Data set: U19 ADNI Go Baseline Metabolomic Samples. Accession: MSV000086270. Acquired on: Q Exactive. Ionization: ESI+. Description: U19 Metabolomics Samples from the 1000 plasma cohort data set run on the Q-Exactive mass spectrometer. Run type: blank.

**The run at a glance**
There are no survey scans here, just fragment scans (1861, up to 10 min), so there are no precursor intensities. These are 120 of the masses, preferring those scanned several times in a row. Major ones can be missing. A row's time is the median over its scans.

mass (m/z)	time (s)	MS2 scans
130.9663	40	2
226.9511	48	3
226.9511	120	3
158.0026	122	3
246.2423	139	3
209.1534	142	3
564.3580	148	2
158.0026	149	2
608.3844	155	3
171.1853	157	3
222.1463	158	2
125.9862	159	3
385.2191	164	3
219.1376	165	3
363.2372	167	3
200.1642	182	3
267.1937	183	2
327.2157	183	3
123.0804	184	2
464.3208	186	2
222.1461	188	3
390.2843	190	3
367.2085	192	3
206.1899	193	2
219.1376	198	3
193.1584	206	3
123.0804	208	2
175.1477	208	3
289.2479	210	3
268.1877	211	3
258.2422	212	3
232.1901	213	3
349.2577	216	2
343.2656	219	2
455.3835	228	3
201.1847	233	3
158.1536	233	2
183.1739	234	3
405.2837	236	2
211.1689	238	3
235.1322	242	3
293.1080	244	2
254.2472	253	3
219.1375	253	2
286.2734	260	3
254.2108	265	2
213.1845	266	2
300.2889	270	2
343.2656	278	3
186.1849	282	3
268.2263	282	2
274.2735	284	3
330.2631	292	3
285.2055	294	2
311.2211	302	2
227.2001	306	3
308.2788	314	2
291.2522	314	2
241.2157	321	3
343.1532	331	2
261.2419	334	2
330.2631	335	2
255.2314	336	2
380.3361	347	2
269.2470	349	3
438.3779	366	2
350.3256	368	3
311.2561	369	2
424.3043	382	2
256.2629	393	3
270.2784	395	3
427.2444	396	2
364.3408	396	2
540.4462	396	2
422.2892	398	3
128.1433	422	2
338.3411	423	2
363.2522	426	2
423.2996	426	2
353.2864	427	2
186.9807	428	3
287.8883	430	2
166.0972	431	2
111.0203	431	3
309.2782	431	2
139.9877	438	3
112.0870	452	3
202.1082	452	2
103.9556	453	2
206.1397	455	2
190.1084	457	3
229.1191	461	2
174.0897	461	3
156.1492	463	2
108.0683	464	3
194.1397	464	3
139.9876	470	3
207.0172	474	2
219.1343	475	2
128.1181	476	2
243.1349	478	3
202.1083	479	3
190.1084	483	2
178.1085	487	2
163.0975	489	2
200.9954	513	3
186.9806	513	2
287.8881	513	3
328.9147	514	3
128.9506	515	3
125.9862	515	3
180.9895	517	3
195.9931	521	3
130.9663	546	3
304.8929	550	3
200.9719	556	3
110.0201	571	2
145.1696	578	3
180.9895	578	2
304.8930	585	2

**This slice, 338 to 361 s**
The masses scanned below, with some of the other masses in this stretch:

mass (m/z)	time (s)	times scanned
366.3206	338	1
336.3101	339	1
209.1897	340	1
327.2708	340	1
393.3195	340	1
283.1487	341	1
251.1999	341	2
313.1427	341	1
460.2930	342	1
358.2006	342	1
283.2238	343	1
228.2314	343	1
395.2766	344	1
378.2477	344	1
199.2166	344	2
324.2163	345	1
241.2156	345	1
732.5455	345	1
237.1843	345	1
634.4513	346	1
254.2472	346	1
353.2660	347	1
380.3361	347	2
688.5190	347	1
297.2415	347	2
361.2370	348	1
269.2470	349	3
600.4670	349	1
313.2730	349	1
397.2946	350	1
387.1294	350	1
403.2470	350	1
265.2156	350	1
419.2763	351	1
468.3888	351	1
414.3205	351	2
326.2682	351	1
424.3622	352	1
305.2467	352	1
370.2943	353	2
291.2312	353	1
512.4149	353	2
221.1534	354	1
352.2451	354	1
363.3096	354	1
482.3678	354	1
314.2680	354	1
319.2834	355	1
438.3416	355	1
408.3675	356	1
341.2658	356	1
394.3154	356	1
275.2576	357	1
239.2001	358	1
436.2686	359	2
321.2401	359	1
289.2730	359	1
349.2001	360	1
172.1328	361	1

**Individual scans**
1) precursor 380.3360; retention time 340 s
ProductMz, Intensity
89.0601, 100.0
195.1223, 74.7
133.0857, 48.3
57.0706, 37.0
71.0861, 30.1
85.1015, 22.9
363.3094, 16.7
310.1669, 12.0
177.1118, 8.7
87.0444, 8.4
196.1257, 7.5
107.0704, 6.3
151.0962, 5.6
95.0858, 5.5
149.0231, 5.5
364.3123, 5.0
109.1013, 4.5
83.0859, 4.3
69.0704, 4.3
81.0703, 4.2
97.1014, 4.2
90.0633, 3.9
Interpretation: Likely 3,6,9,12-Tetraoxatetracosan-1-ol, CCCCCCCCCCCCOCCOCCOCCOCCO or a close isomer (C20H42O5, [M+NH4]+). Confidence 0.74. Likely class: Organooxygen compounds.
Peaks: 57.0706 = C4H9+ | 69.0704 = C5H9+ | 71.0861 = C5H11+ | 81.0703 = C6H9+ | 83.0859 = C6H11+ | 85.1015 = C6H13+ | 87.0444 = C4H7O2+ | 95.0858 = C7H11+ | 97.1014 = C7H13+ | 107.0704 = C4H11O3+ | 109.1013 = C8H13+ | 151.0962 = C6H15O4+ | 195.1223 = C8H19O5+

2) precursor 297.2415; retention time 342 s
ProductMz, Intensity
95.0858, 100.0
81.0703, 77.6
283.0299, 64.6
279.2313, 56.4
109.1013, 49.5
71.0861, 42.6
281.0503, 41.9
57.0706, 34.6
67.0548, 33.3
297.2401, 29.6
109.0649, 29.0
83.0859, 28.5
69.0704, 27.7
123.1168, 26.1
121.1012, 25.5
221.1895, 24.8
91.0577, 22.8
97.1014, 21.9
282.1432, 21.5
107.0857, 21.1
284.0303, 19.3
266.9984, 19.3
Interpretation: Composition C18H33O3+; not identified further. Confidence 1.00.
Peaks: 57.0706 = C4H9+ | 67.0548 = C5H7+ | 69.0704 = C5H9+ | 71.0861 = C5H11+ | 81.0703 = C6H9+ | 83.0859 = C6H11+ | 95.0858 = C7H11+ | 97.1014 = C7H13+ | 107.0857 = C8H11+ | 109.0649 = C7H9O+ | 109.1013 = C8H13+ | 221.1895 = C15H25O+ (loss of C3H8O2) | 279.2313 = C18H31O2+ (loss of H2O) | 297.2401 = precursor

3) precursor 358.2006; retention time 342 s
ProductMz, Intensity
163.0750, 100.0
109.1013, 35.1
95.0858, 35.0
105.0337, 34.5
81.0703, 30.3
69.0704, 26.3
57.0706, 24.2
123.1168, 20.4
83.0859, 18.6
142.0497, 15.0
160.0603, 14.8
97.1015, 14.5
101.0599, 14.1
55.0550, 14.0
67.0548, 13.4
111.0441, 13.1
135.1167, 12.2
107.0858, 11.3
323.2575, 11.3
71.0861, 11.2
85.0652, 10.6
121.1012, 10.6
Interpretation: Composition C21H28NO4+; not identified further. Confidence 0.98.
Peaks: 55.0550 = C4H7+ | 57.0706 = C4H9+ | 67.0548 = C5H7+ | 69.0704 = C5H9+ | 71.0861 = C5H11+ | 81.0703 = C6H9+ | 83.0859 = C6H11+ | 85.0652 = C5H9O+ | 95.0858 = C7H11+ | 97.1015 = C7H13+ | 101.0599 = C5H9O2+ | 105.0337 = C7H5O+ | 107.0858 = C8H11+ | 109.1013 = C8H13+ | 111.0441 = C6H7O2+ | 160.0603 = C6H10NO4+ | 163.0750 = C10H11O2+

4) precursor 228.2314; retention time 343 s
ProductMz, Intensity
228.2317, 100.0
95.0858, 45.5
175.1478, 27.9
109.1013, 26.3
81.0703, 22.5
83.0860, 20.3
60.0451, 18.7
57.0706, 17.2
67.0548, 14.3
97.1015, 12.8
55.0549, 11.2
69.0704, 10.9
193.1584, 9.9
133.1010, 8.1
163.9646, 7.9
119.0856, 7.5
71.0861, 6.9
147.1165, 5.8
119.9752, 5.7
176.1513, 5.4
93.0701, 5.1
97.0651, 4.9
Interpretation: Likely formula C14H29NO ([M+H]+, ion C14H30NO+). Confidence 0.94.
Chance of each structure for C14H29NO [M+H]+: 2-aminotetradec-3-en-1-ol, CCCCCCCCCCC=CC(N)CO: 27% | not listed: 73%
Peaks: 55.0549 = C4H7+ | 57.0706 = C4H9+ | 60.0451 = C2H6NO+ | 67.0548 = C5H7+ | 69.0704 = C5H9+ | 71.0861 = C5H11+ | 81.0703 = C6H9+ | 83.0860 = C6H11+ | 93.0701 = C7H9+ | 95.0858 = C7H11+ | 97.0651 = C6H9O+ | 97.1015 = C7H13+ | 109.1013 = C8H13+ | 228.2317 = precursor

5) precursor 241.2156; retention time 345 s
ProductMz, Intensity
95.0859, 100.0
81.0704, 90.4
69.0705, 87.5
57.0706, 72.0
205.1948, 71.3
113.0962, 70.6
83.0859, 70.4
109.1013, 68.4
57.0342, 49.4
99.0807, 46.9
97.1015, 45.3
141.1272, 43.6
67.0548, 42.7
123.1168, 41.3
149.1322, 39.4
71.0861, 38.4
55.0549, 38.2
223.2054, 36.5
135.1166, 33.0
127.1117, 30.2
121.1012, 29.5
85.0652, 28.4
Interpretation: Composition C15H29O2+; not identified further. Confidence 0.99.
Peaks: 55.0549 = C4H7+ | 57.0342 = C3H5O+ | 57.0706 = C4H9+ | 67.0548 = C5H7+ | 69.0705 = C5H9+ | 71.0861 = C5H11+ | 81.0704 = C6H9+ | 83.0859 = C6H11+ | 85.0652 = C5H9O+ | 95.0859 = C7H11+ | 97.1015 = C7H13+ | 99.0807 = C6H11O+ | 109.1013 = C8H13+ | 113.0962 = C7H13O+ | 127.1117 = C8H15O+ | 141.1272 = C9H17O+ | 205.1948 = C15H25+ (loss of 2 H2O) | 223.2054 = C15H27O+ (loss of H2O)

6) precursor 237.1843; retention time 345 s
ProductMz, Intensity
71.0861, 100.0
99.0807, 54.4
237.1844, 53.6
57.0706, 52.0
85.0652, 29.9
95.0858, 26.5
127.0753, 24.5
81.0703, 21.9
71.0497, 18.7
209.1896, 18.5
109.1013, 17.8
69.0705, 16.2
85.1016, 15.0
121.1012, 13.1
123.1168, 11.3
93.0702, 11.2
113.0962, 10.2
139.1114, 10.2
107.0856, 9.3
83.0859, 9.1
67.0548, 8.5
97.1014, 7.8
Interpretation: Composition C15H25O2+; not identified further. Confidence 0.99.
Peaks: 57.0706 = C4H9+ | 67.0548 = C5H7+ | 69.0705 = C5H9+ | 71.0497 = C4H7O+ | 71.0861 = C5H11+ | 81.0703 = C6H9+ | 83.0859 = C6H11+ | 85.0652 = C5H9O+ | 85.1016 = C6H13+ | 93.0702 = C7H9+ | 95.0858 = C7H11+ | 97.1014 = C7H13+ | 99.0807 = C6H11O+ | 107.0856 = C8H11+ | 109.1013 = C8H13+ | 113.0962 = C7H13O+ | 127.0753 = C7H11O2+ | 139.1114 = C9H15O+ (loss of C6H10O) | 209.1896 = C14H25O+ (loss of CO) | 237.1844 = precursor

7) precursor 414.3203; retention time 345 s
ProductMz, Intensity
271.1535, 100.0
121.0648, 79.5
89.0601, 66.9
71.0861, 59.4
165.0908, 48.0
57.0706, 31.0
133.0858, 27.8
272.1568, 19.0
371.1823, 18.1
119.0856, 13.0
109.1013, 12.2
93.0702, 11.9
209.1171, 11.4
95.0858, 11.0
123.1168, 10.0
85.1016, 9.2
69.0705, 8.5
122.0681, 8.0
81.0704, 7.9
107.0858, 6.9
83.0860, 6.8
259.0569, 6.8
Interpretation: [M+NH4]+ of C23H40O5; a weak lead is nonoxynol 4, CCCCCCCCCc1ccc(OCCOCCOCCOCCO)cc1 or something close to it. Confidence 0.51.
Peaks: 57.0706 = C4H9+ | 69.0705 = C5H9+ | 71.0861 = C5H11+ | 81.0704 = C6H9+ | 83.0860 = C6H11+ | 85.1016 = C6H13+ | 93.0702 = C7H9+ | 95.0858 = C7H11+ | 107.0858 = C8H11+ | 109.1013 = C8H13+ | 119.0856 = C9H11+ | 121.0648 = C8H9O+ | 165.0908 = C10H13O2+ | 209.1171 = C12H17O3+ | 271.1535 = C14H23O5+

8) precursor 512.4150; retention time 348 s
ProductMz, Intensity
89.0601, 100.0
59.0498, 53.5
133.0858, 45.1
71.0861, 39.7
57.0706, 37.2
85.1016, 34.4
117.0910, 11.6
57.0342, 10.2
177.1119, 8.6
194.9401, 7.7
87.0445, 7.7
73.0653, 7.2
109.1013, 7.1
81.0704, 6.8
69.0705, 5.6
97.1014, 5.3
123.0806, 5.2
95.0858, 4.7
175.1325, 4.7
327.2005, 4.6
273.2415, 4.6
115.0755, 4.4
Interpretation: Likely formula C26H54O8 ([M+NH4]+, ion C26H58NO8+). Confidence 0.92. Likely class: Organooxygen compounds.
Chance of each structure for C26H54O8 [M+NH4]+: CCCCCCCCOCC(C)OCC(C)OCC(C)OCC(C)OCCOCCOCCO (in silico): 18% | Dodecylheptaglycol, CCCCCCCCCCCCOCCOCCOCCOCCOCCOCCOCCO: 5% | not listed: 77%
Peaks: 57.0342 = C3H5O+ | 57.0706 = C4H9+ | 59.0498 = C3H7O+ | 69.0705 = C5H9+ | 71.0861 = C5H11+ | 73.0653 = C4H9O+ | 81.0704 = C6H9+ | 85.1016 = C6H13+ | 87.0445 = C4H7O2+ | 89.0601 = C4H9O2+ | 95.0858 = C7H11+ | 97.1014 = C7H13+ | 109.1013 = C8H13+ | 115.0755 = C6H11O2+ | 117.0910 = C6H13O2+ | 123.0806 = C8H11O+ | 133.0858 = C6H13O3+ | 175.1325 = C9H19O3+ | 177.1119 = C8H17O4+

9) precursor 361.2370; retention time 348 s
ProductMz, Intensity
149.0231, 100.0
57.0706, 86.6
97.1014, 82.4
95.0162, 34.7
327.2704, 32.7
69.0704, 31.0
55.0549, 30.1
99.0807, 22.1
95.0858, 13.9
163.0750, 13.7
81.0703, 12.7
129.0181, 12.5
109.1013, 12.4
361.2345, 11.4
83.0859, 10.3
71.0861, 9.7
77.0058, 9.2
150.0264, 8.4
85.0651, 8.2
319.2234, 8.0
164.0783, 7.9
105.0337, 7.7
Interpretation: Likely formula C22H32O4 ([M+H]+, ion C22H33O4+). Confidence 0.81.
Peaks: 55.0549 = C4H7+ | 57.0706 = C4H9+ | 69.0704 = C5H9+ | 71.0861 = C5H11+ | 81.0703 = C6H9+ | 83.0859 = C6H11+ | 85.0651 = C5H9O+ | 95.0858 = C7H11+ | 97.1014 = C7H13+ | 99.0807 = C6H11O+ | 105.0337 = C7H5O+ | 109.1013 = C8H13+ | 129.0181 = C5H5O4+ | 149.0231 = C8H5O3+ | 163.0750 = C10H11O2+ | 361.2345 = precursor

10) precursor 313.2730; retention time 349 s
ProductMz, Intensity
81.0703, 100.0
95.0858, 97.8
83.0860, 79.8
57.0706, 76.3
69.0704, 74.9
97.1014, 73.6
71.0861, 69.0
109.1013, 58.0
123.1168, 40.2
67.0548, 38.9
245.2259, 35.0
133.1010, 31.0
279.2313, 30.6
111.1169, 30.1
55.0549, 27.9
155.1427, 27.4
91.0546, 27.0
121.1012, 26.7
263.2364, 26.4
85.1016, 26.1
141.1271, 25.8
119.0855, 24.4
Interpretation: Composition C19H37O3+; not identified further. Confidence 1.00. Likely class: Fatty Acyls.
Peaks: 55.0549 = C4H7+ | 57.0706 = C4H9+ | 67.0548 = C5H7+ | 69.0704 = C5H9+ | 71.0861 = C5H11+ | 81.0703 = C6H9+ | 83.0860 = C6H11+ | 85.1016 = C6H13+ | 91.0546 = C7H7+ | 95.0858 = C7H11+ | 97.1014 = C7H13+ | 109.1013 = C8H13+ | 111.1169 = C8H15+ | 119.0855 = C9H11+ | 133.1010 = C10H13+ | 141.1271 = C9H17O+ | 155.1427 = C10H19O+ | 245.2259 = C18H29+ | 263.2364 = C18H31O+ | 279.2313 = C18H31O2+

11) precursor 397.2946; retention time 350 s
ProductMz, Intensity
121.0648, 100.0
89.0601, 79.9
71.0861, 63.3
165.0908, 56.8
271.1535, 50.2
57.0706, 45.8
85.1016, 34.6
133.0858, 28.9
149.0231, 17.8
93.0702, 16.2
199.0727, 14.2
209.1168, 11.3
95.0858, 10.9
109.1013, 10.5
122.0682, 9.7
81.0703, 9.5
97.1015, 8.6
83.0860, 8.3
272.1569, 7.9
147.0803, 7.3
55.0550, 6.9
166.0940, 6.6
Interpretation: Appears at about the same time as scan 7, and the two masses fit one molecule, C23H40O5, as [M+NH4]+ there and [M+H]+ here. That would make the ion C23H41O5+.
Chance of each structure for C23H40O5 [M+H]+: nonoxynol 4, CCCCCCCCCc1ccc(OCCOCCOCCOCCO)cc1: 29% | CCCCCCC(C)(C)c1ccc(OCCOCCOCCOCCO)cc1: 12% | not listed: 59%
Peaks: 55.0550 = C4H7+ | 57.0706 = C4H9+ | 71.0861 = C5H11+ | 81.0703 = C6H9+ | 83.0860 = C6H11+ | 85.1016 = C6H13+ | 93.0702 = C7H9+ | 95.0858 = C7H11+ | 97.1015 = C7H13+ | 109.1013 = C8H13+ | 121.0648 = C8H9O+ | 147.0803 = C10H11O+ | 149.0231 = C8H5O3+ | 165.0908 = C10H13O2+ | 209.1168 = C12H17O3+ | 271.1535 = C14H23O5+

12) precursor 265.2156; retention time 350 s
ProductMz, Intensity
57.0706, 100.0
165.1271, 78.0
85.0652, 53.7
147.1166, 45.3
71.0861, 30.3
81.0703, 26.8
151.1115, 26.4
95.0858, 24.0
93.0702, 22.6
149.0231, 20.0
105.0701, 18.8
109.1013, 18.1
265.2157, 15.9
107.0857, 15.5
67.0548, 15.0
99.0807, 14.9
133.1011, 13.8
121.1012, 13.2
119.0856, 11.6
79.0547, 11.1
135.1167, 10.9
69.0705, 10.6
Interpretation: Composition C17H29O2+; not identified further. Confidence 1.00.
Peaks: 57.0706 = C4H9+ | 67.0548 = C5H7+ | 69.0705 = C5H9+ | 71.0861 = C5H11+ | 79.0547 = C6H7+ | 81.0703 = C6H9+ | 85.0652 = C5H9O+ | 93.0702 = C7H9+ | 95.0858 = C7H11+ | 99.0807 = C6H11O+ | 105.0701 = C8H9+ | 107.0857 = C8H11+ | 109.1013 = C8H13+ | 119.0856 = C9H11+ | 133.1011 = C10H13+ | 147.1166 = C11H15+ | 151.1115 = C10H15O+ | 165.1271 = C11H17O+ | 265.2157 = precursor

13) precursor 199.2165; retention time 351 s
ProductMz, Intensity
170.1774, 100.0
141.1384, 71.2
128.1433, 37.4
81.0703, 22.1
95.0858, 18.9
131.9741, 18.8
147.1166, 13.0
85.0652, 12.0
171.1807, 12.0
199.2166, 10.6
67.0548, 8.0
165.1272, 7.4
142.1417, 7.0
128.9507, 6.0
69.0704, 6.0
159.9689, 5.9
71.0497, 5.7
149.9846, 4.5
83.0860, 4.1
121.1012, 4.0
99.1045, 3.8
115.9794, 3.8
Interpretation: Ion formula probably C12H27N2+. This scan alone may not settle the call. Confidence 0.78.
Peaks: 67.0548 = C5H7+ | 69.0704 = C5H9+ | 81.0703 = C6H9+ | 83.0860 = C6H11+ | 95.0858 = C7H11+ | 128.1433 = C8H18N+ (loss of C4H9N) | 141.1384 = C8H17N2+ (loss of C4H10) | 199.2166 = precursor

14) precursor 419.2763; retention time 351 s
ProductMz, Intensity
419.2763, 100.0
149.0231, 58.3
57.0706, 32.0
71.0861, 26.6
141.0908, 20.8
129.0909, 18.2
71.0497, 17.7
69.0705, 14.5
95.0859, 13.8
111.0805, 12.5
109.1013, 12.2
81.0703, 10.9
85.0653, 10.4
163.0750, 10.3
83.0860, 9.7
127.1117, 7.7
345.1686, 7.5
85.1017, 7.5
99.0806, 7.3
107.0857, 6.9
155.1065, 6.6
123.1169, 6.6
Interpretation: Appears at about the same time as scan 7, and together they fit one molecule, C23H40O5, as [M+NH4]+ there and [M+Na]+ here. That would make the ion C23H40NaO5+.
Peaks: 57.0706 = C4H9+ | 69.0705 = C5H9+ | 71.0497 = C4H7O+ | 71.0861 = C5H11+ | 81.0703 = C6H9+ | 83.0860 = C6H11+ | 85.0653 = C5H9O+ | 85.1017 = C6H13+ | 95.0859 = C7H11+ | 99.0806 = C6H11O+ | 107.0857 = C8H11+ | 109.1013 = C8H13+ | 111.0805 = C7H11O+ | 127.1117 = C8H15O+ | 129.0909 = C7H13O2+ | 141.0908 = C8H13O2+ | 149.0231 = C8H5O3+ | 155.1065 = C9H15O2+ | 163.0750 = C10H11O2+ | 419.2763 = precursor

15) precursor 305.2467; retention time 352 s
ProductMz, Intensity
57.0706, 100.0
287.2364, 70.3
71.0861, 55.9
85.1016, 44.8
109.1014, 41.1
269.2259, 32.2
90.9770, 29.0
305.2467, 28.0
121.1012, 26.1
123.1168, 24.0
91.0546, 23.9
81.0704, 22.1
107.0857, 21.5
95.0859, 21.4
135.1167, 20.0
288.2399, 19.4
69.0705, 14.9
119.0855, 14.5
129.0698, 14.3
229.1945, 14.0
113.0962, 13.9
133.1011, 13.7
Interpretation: Likely formula C20H32O2 ([M+H]+, ion C20H33O2+). Confidence 0.93.
Peaks: 57.0706 = C4H9+ | 69.0705 = C5H9+ | 71.0861 = C5H11+ | 81.0704 = C6H9+ | 85.1016 = C6H13+ | 91.0546 = C7H7+ | 95.0859 = C7H11+ | 107.0857 = C8H11+ | 109.1014 = C8H13+ | 113.0962 = C7H13O+ | 119.0855 = C9H11+ | 129.0698 = C10H9+ | 133.1011 = C10H13+ | 229.1945 = C17H25+ (loss of C3H8O2) | 269.2259 = C20H29+ (loss of 2 H2O) | 287.2364 = C20H31O+ (loss of H2O) | 305.2467 = precursor

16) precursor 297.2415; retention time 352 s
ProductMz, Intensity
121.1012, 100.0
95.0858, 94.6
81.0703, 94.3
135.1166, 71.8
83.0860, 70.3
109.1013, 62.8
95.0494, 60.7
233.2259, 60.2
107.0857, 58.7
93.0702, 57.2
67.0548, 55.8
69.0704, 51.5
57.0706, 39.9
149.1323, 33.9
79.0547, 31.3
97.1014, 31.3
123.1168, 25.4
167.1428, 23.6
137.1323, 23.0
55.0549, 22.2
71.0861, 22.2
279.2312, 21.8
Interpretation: Composition C18H33O3+; not identified further. Confidence 1.00.
Peaks: 55.0549 = C4H7+ | 57.0706 = C4H9+ | 67.0548 = C5H7+ | 69.0704 = C5H9+ | 71.0861 = C5H11+ | 79.0547 = C6H7+ | 81.0703 = C6H9+ | 83.0860 = C6H11+ | 93.0702 = C7H9+ | 95.0494 = C6H7O+ | 95.0858 = C7H11+ | 97.1014 = C7H13+ | 107.0857 = C8H11+ | 109.1013 = C8H13+ | 137.1323 = C10H17+ | 149.1323 = C11H17+ | 167.1428 = C11H19O+ | 233.2259 = C17H29+ (loss of CH2O2 + H2O) | 279.2312 = C18H31O2+ (loss of H2O)

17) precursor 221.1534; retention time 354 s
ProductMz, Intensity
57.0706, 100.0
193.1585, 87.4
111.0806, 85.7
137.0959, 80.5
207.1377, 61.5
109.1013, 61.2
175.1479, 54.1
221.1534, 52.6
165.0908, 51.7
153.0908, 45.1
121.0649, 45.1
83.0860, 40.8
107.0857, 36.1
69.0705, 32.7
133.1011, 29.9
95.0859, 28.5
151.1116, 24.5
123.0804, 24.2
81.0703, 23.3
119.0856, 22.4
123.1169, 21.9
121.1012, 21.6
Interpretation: Composition C14H21O2+; not identified further. Confidence 1.00.
Peaks: 57.0706 = C4H9+ | 69.0705 = C5H9+ | 81.0703 = C6H9+ | 83.0860 = C6H11+ | 95.0859 = C7H11+ | 107.0857 = C8H11+ | 109.1013 = C8H13+ | 111.0806 = C7H11O+ | 119.0856 = C9H11+ | 121.0649 = C8H9O+ | 123.0804 = C8H11O+ (loss of C6H10O) | 133.1011 = C10H13+ (loss of C4H8O2) | 137.0959 = C9H13O+ (loss of C5H8O) | 151.1116 = C10H15O+ (loss of C4H6O) | 153.0908 = C9H13O2+ (loss of C5H8) | 165.0908 = C10H13O2+ (loss of C4H8) | 175.1479 = C13H19+ (loss of CH2O2) | 193.1585 = C13H21O+ (loss of CO) | 207.1377 = C13H19O2+ (loss of CH2) | 221.1534 = precursor

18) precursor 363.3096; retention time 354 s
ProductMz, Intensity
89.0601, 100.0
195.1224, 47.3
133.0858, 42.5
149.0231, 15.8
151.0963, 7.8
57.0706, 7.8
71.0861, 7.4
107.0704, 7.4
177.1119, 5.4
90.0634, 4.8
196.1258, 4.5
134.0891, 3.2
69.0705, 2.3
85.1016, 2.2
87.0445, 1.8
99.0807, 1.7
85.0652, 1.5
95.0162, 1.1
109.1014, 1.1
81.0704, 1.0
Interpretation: Likely formula C20H42O5 ([M+H]+, ion C20H43O5+). Confidence 0.97. Likely class: Organooxygen compounds.
Peaks: 57.0706 = C4H9+ | 71.0861 = C5H11+ | 107.0704 = C4H11O3+ | 151.0963 = C6H15O4+ | 195.1224 = C8H19O5+

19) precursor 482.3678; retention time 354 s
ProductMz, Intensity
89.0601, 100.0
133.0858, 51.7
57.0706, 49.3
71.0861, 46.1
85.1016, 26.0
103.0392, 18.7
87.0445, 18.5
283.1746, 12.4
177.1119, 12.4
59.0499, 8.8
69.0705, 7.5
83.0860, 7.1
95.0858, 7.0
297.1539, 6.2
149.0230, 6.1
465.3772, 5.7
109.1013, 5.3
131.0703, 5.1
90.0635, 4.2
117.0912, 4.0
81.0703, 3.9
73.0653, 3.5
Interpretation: Likely formula C24H48O8 ([M+NH4]+, ion C24H52NO8+). Confidence 0.94.
Chance of each structure for C24H48O8 [M+NH4]+: 3,6,9,12,15,18-Hexaoxatriacontanoic acid, CCCCCCCCCCCCOCCOCCOCCOCCOCCOCC(=O)O: 24% | CCCCCCCCOCCOCCOCCOCCOCCOCC(=O)OC(C)(C)C: 7% | not listed: 69%
Peaks: 57.0706 = C4H9+ | 59.0499 = C3H7O+ | 69.0705 = C5H9+ | 71.0861 = C5H11+ | 83.0860 = C6H11+ | 85.1016 = C6H13+ | 87.0445 = C4H7O2+ | 89.0601 = C4H9O2+ | 95.0858 = C7H11+ | 103.0392 = C4H7O3+ | 109.1013 = C8H13+ | 131.0703 = C6H11O3+ | 133.0858 = C6H13O3+ | 149.0230 = C8H5O3+ | 177.1119 = C8H17O4+ | 283.1746 = C12H27O7+ | 297.1539 = C12H25O8+

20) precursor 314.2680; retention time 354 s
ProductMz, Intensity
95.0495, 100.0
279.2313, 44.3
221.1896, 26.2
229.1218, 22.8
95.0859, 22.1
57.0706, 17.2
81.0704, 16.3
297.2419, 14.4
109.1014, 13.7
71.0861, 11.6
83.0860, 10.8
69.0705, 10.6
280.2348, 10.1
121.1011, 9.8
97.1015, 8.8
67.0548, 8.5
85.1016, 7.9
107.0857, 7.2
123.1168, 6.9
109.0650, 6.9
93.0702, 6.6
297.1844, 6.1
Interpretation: Likely formula C18H32O3 ([M+NH4]+, ion C18H36NO3+). Confidence 0.95.
Peaks: 57.0706 = C4H9+ | 67.0548 = C5H7+ | 69.0705 = C5H9+ | 71.0861 = C5H11+ | 81.0704 = C6H9+ | 83.0860 = C6H11+ | 85.1016 = C6H13+ | 93.0702 = C7H9+ | 95.0495 = C6H7O+ | 95.0859 = C7H11+ | 97.1015 = C7H13+ | 107.0857 = C8H11+ | 109.0650 = C7H9O+ | 109.1014 = C8H13+ | 221.1896 = C15H25O+ | 279.2313 = C18H31O2+ (loss of H2O + NH3) | 297.2419 = C18H33O3+ (loss of NH3)

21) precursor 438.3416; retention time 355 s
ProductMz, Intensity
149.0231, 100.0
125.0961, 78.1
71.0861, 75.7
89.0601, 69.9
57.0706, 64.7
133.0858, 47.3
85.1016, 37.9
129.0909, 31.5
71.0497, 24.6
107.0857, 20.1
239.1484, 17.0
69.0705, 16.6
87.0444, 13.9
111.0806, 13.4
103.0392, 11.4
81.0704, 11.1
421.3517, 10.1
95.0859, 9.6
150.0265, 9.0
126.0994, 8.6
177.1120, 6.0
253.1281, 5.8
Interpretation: Ion formula probably C22H48NO7+. Confidence 0.65.
Chance of each structure for C22H44O7 [M+NH4]+: 3,6,9,12,15-Pentaoxaheptacosanoicacid, CCCCCCCCCCCCOCCOCCOCCOCCOCC(=O)O: 17% | CCCCCCCCCCCCOC(=O)COCCOCCOCCOCCO (in silico): 7% | not listed: 76%
Peaks: 57.0706 = C4H9+ | 69.0705 = C5H9+ | 71.0497 = C4H7O+ | 71.0861 = C5H11+ | 81.0704 = C6H9+ | 85.1016 = C6H13+ | 87.0444 = C4H7O2+ | 89.0601 = C4H9O2+ | 95.0859 = C7H11+ | 103.0392 = C4H7O3+ | 107.0857 = C8H11+ | 111.0806 = C7H11O+ | 125.0961 = C8H13O+ | 129.0909 = C7H13O2+ | 133.0858 = C6H13O3+ | 177.1120 = C8H17O4+ | 239.1484 = C10H23O6+ | 253.1281 = C10H21O7+

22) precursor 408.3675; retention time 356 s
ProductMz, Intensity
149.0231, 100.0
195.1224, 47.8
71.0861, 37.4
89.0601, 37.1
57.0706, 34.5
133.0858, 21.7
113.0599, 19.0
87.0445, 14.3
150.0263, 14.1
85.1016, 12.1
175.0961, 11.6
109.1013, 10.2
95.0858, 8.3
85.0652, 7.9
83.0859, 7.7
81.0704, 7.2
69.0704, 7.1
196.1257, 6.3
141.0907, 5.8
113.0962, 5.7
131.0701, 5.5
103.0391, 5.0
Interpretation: Likely formula C22H46O5 ([M+NH4]+, ion C22H50NO5+). Confidence 0.72.
Chance of each structure for C22H46O5 [M+NH4]+: 2-[2-[2-(2-tetradecoxyethoxy)ethoxy]ethoxy]ethanol, CCCCCCCCCCCCCCOCCOCCOCCOCCO: 13% | 2-[2-[2-(2-tetradecan-6-yloxyethoxy)ethoxy]ethoxy]ethanol, CCCCCCCCC(CCCCC)OCCOCCOCCOCCO: 3% | not listed: 84%
Peaks: 57.0706 = C4H9+ | 69.0704 = C5H9+ | 71.0861 = C5H11+ | 81.0704 = C6H9+ | 83.0859 = C6H11+ | 85.0652 = C5H9O+ | 85.1016 = C6H13+ | 87.0445 = C4H7O2+ | 95.0858 = C7H11+ | 103.0391 = C4H7O3+ | 109.1013 = C8H13+ | 113.0599 = C6H9O2+ | 113.0962 = C7H13O+ | 131.0701 = C6H11O3+ | 141.0907 = C8H13O2+ | 175.0961 = C8H15O4+ | 195.1224 = C8H19O5+

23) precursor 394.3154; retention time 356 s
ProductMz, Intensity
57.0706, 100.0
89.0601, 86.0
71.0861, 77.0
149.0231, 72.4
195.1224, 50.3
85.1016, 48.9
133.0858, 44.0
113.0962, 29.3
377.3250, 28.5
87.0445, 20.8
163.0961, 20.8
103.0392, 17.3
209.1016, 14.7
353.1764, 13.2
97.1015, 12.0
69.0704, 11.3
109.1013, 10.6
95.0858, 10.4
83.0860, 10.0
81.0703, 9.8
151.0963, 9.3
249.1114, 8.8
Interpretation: Likely formula C20H40O6 ([M+NH4]+, ion C20H44NO6+). This scan alone may not settle the call. Confidence 0.91.
Chance of each structure for C20H40O6 [M+NH4]+: CCCCCCCCCCCCOC(=O)COCCOCCOCCO (in silico): 9% | 2-[2-[2-(2-dodecoxyethoxy)ethoxy]ethoxy]acetic acid, CCCCCCCCCCCCOCCOCCOCCOCC(=O)O: 4% | not listed: 87%
Peaks: 57.0706 = C4H9+ | 69.0704 = C5H9+ | 71.0861 = C5H11+ | 81.0703 = C6H9+ | 83.0860 = C6H11+ | 85.1016 = C6H13+ | 87.0445 = C4H7O2+ | 89.0601 = C4H9O2+ | 95.0858 = C7H11+ | 97.1015 = C7H13+ | 103.0392 = C4H7O3+ | 109.1013 = C8H13+ | 113.0962 = C7H13O+ | 133.0858 = C6H13O3+ | 151.0963 = C6H15O4+ | 163.0961 = C7H15O4+ | 195.1224 = C8H19O5+ | 209.1016 = C8H17O6+

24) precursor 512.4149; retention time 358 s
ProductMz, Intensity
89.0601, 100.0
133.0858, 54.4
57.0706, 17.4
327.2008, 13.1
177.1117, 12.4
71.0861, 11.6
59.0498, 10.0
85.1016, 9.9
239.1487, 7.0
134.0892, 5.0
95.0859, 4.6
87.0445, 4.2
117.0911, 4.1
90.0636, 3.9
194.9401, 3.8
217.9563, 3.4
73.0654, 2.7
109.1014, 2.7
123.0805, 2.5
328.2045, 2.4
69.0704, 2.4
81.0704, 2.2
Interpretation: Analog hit: Polidocanol | CCCCCCCCCCCCOCCOCCOCCOCCOCCOCCOCCOCCOCCO | [M+NH4]+ | delta -88.0524 | -C4H8O2. Likely C26H54O8, observed as [M+NH4]+. The link is tentative.
Peaks: 57.0706 = C4H9+ | 69.0704 = C5H9+ | 71.0861 = C5H11+ | 73.0654 = C4H9O+ | 85.1016 = C6H13+ | 87.0445 = C4H7O2+ | 89.0601 = C4H9O2+ | 117.0911 = C6H13O2+ | 133.0858 = C6H13O3+ | 177.1117 = C8H17O4+ | 239.1487 = C10H23O6+ | 327.2008 = C14H31O8+

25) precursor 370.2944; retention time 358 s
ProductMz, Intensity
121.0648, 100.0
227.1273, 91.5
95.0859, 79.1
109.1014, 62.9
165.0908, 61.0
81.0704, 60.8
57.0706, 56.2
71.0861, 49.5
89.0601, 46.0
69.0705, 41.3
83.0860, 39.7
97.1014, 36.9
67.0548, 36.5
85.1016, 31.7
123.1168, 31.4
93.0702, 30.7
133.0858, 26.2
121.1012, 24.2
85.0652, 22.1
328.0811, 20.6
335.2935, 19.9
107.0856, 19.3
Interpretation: Likely formula C21H36O4 ([M+NH4]+, ion C21H40NO4+). Confidence 0.89.
Peaks: 57.0706 = C4H9+ | 67.0548 = C5H7+ | 69.0705 = C5H9+ | 71.0861 = C5H11+ | 81.0704 = C6H9+ | 83.0860 = C6H11+ | 85.0652 = C5H9O+ | 85.1016 = C6H13+ | 93.0702 = C7H9+ | 95.0859 = C7H11+ | 97.1014 = C7H13+ | 107.0856 = C8H11+ | 109.1014 = C8H13+ | 121.0648 = C8H9O+ | 165.0908 = C10H13O2+ | 227.1273 = C12H19O4+

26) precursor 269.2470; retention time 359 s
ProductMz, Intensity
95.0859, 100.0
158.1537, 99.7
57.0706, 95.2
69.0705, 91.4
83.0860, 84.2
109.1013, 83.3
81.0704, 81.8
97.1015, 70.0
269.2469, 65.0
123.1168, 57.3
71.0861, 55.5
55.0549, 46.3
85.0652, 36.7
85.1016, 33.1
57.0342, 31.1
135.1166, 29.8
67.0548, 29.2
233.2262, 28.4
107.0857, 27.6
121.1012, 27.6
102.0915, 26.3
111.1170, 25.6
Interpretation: Composition C17H33O2+; not identified further. Confidence 1.00.
Chance of each structure for C17H34O3 [M+H-H2O]+: methyl 7-hydroxyhexadecanoate, CCCCCCCCCC(O)CCCCCC(=O)OC: 7% | methyl 10-hydroxyhexadecanoate, CCCCCCC(O)CCCCCCCCC(=O)OC: 7% | methyl 8-hydroxyhexadecanoate, CCCCCCCCC(O)CCCCCCC(=O)OC: 6% | methyl 6-hydroxyhexadecanoate, CCCCCCCCCCC(O)CCCCC(=O)OC: 5% | methyl 9-hydroxyhexadecanoate, CCCCCCCC(O)CCCCCCCC(=O)OC: 3% | not listed: 72%
Peaks: 55.0549 = C4H7+ | 57.0342 = C3H5O+ | 57.0706 = C4H9+ | 67.0548 = C5H7+ | 69.0705 = C5H9+ | 71.0861 = C5H11+ | 81.0704 = C6H9+ | 83.0860 = C6H11+ | 85.0652 = C5H9O+ | 85.1016 = C6H13+ | 95.0859 = C7H11+ | 97.1015 = C7H13+ | 107.0857 = C8H11+ | 109.1013 = C8H13+ | 111.1170 = C8H15+ | 233.2262 = C17H29+ (loss of 2 H2O) | 269.2469 = precursor

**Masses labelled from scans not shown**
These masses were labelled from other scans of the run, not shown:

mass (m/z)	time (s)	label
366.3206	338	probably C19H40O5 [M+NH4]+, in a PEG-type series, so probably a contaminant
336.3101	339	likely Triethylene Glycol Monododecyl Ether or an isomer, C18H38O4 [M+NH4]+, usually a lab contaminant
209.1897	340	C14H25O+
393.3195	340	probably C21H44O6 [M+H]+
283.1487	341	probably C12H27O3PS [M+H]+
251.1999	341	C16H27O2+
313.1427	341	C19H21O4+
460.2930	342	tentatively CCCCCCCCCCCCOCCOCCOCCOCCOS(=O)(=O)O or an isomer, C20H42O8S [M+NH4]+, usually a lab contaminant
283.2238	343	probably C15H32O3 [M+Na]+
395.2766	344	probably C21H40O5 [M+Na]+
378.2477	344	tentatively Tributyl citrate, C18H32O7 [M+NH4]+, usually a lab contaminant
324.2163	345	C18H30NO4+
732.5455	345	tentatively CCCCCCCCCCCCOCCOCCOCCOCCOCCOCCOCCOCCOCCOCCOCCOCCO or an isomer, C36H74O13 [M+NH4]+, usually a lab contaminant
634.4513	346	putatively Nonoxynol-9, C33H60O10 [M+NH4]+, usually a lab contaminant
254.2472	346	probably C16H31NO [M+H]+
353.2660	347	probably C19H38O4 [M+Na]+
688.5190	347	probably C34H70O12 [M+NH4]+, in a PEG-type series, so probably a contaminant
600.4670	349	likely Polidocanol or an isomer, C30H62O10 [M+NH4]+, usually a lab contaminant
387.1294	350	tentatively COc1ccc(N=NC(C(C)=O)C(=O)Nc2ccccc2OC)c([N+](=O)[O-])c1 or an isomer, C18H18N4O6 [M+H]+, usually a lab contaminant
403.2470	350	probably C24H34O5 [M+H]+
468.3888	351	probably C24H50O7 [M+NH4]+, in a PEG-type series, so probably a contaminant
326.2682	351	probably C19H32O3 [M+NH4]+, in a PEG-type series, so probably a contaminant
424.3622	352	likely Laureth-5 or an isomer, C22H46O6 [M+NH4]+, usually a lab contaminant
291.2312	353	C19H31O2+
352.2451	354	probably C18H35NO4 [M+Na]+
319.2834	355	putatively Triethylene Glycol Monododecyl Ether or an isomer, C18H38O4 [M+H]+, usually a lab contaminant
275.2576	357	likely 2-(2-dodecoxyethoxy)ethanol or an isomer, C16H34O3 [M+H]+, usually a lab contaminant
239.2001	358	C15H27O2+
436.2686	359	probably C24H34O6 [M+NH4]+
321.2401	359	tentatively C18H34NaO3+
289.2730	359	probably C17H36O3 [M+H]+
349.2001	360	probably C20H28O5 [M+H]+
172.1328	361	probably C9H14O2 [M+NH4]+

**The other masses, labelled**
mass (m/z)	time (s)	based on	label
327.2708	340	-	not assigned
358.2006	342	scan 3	C21H28NO4+
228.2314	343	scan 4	probably C14H29NO [M+H]+
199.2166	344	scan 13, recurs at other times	tentatively C12H27N2+ (perhaps background, or a peak's tail)
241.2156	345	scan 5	C15H29O2+
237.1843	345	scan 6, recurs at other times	C15H25O2+ (perhaps background, or a peak's tail)
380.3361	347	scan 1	likely 3,6,9,12-Tetraoxatetracosan-1-ol or an isomer, C20H42O5 [M+NH4]+, usually a lab contaminant
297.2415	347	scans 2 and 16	C18H33O3+
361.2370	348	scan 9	probably C22H32O4 [M+H]+
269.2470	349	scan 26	C17H33O2+
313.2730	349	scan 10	C19H37O3+
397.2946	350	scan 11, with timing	probably [M+H]+ of the molecule that gives 414.3205 (tentatively nonoxynol 4 or an isomer), usually a lab contaminant
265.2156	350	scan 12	C17H29O2+
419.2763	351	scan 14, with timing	probably [M+Na]+ of the molecule that gives 414.3205 (tentatively nonoxynol 4 or an isomer), usually a lab contaminant
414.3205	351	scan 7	tentatively nonoxynol 4 or an isomer, C23H40O5 [M+NH4]+, usually a lab contaminant
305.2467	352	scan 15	probably C20H32O2 [M+H]+
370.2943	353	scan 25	probably C21H36O4 [M+NH4]+, in a PEG-type series, so probably a contaminant
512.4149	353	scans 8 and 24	probably C26H54O8 [M+NH4]+, in a PEG-type series, so probably a contaminant
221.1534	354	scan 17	C14H21O2+
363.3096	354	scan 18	probably C20H42O5 [M+H]+
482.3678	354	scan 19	probably C24H48O8 [M+NH4]+
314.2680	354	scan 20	probably C18H32O3 [M+NH4]+
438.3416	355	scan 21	tentatively C22H48NO7+
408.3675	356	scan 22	probably C22H46O5 [M+NH4]+
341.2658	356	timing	probably [M+Na]+ of the molecule that gives 319.2834 (putatively Triethylene Glycol Monododecyl Ether or an isomer), usually a lab contaminant
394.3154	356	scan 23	probably C20H40O6 [M+NH4]+

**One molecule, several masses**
- At 351 s, 3 masses probably come from one molecule, tentatively nonoxynol 4 or an isomer (C23H40O5), usually a lab contaminant: 414.3205 [M+NH4]+, 397.2946 [M+H]+ and 419.2763 [M+Na]+.
- At 355 s, 2 masses probably come from one molecule, putatively Triethylene Glycol Monododecyl Ether or an isomer (C18H38O4), usually a lab contaminant: 319.2834 [M+H]+ and 341.2658 [M+Na]+.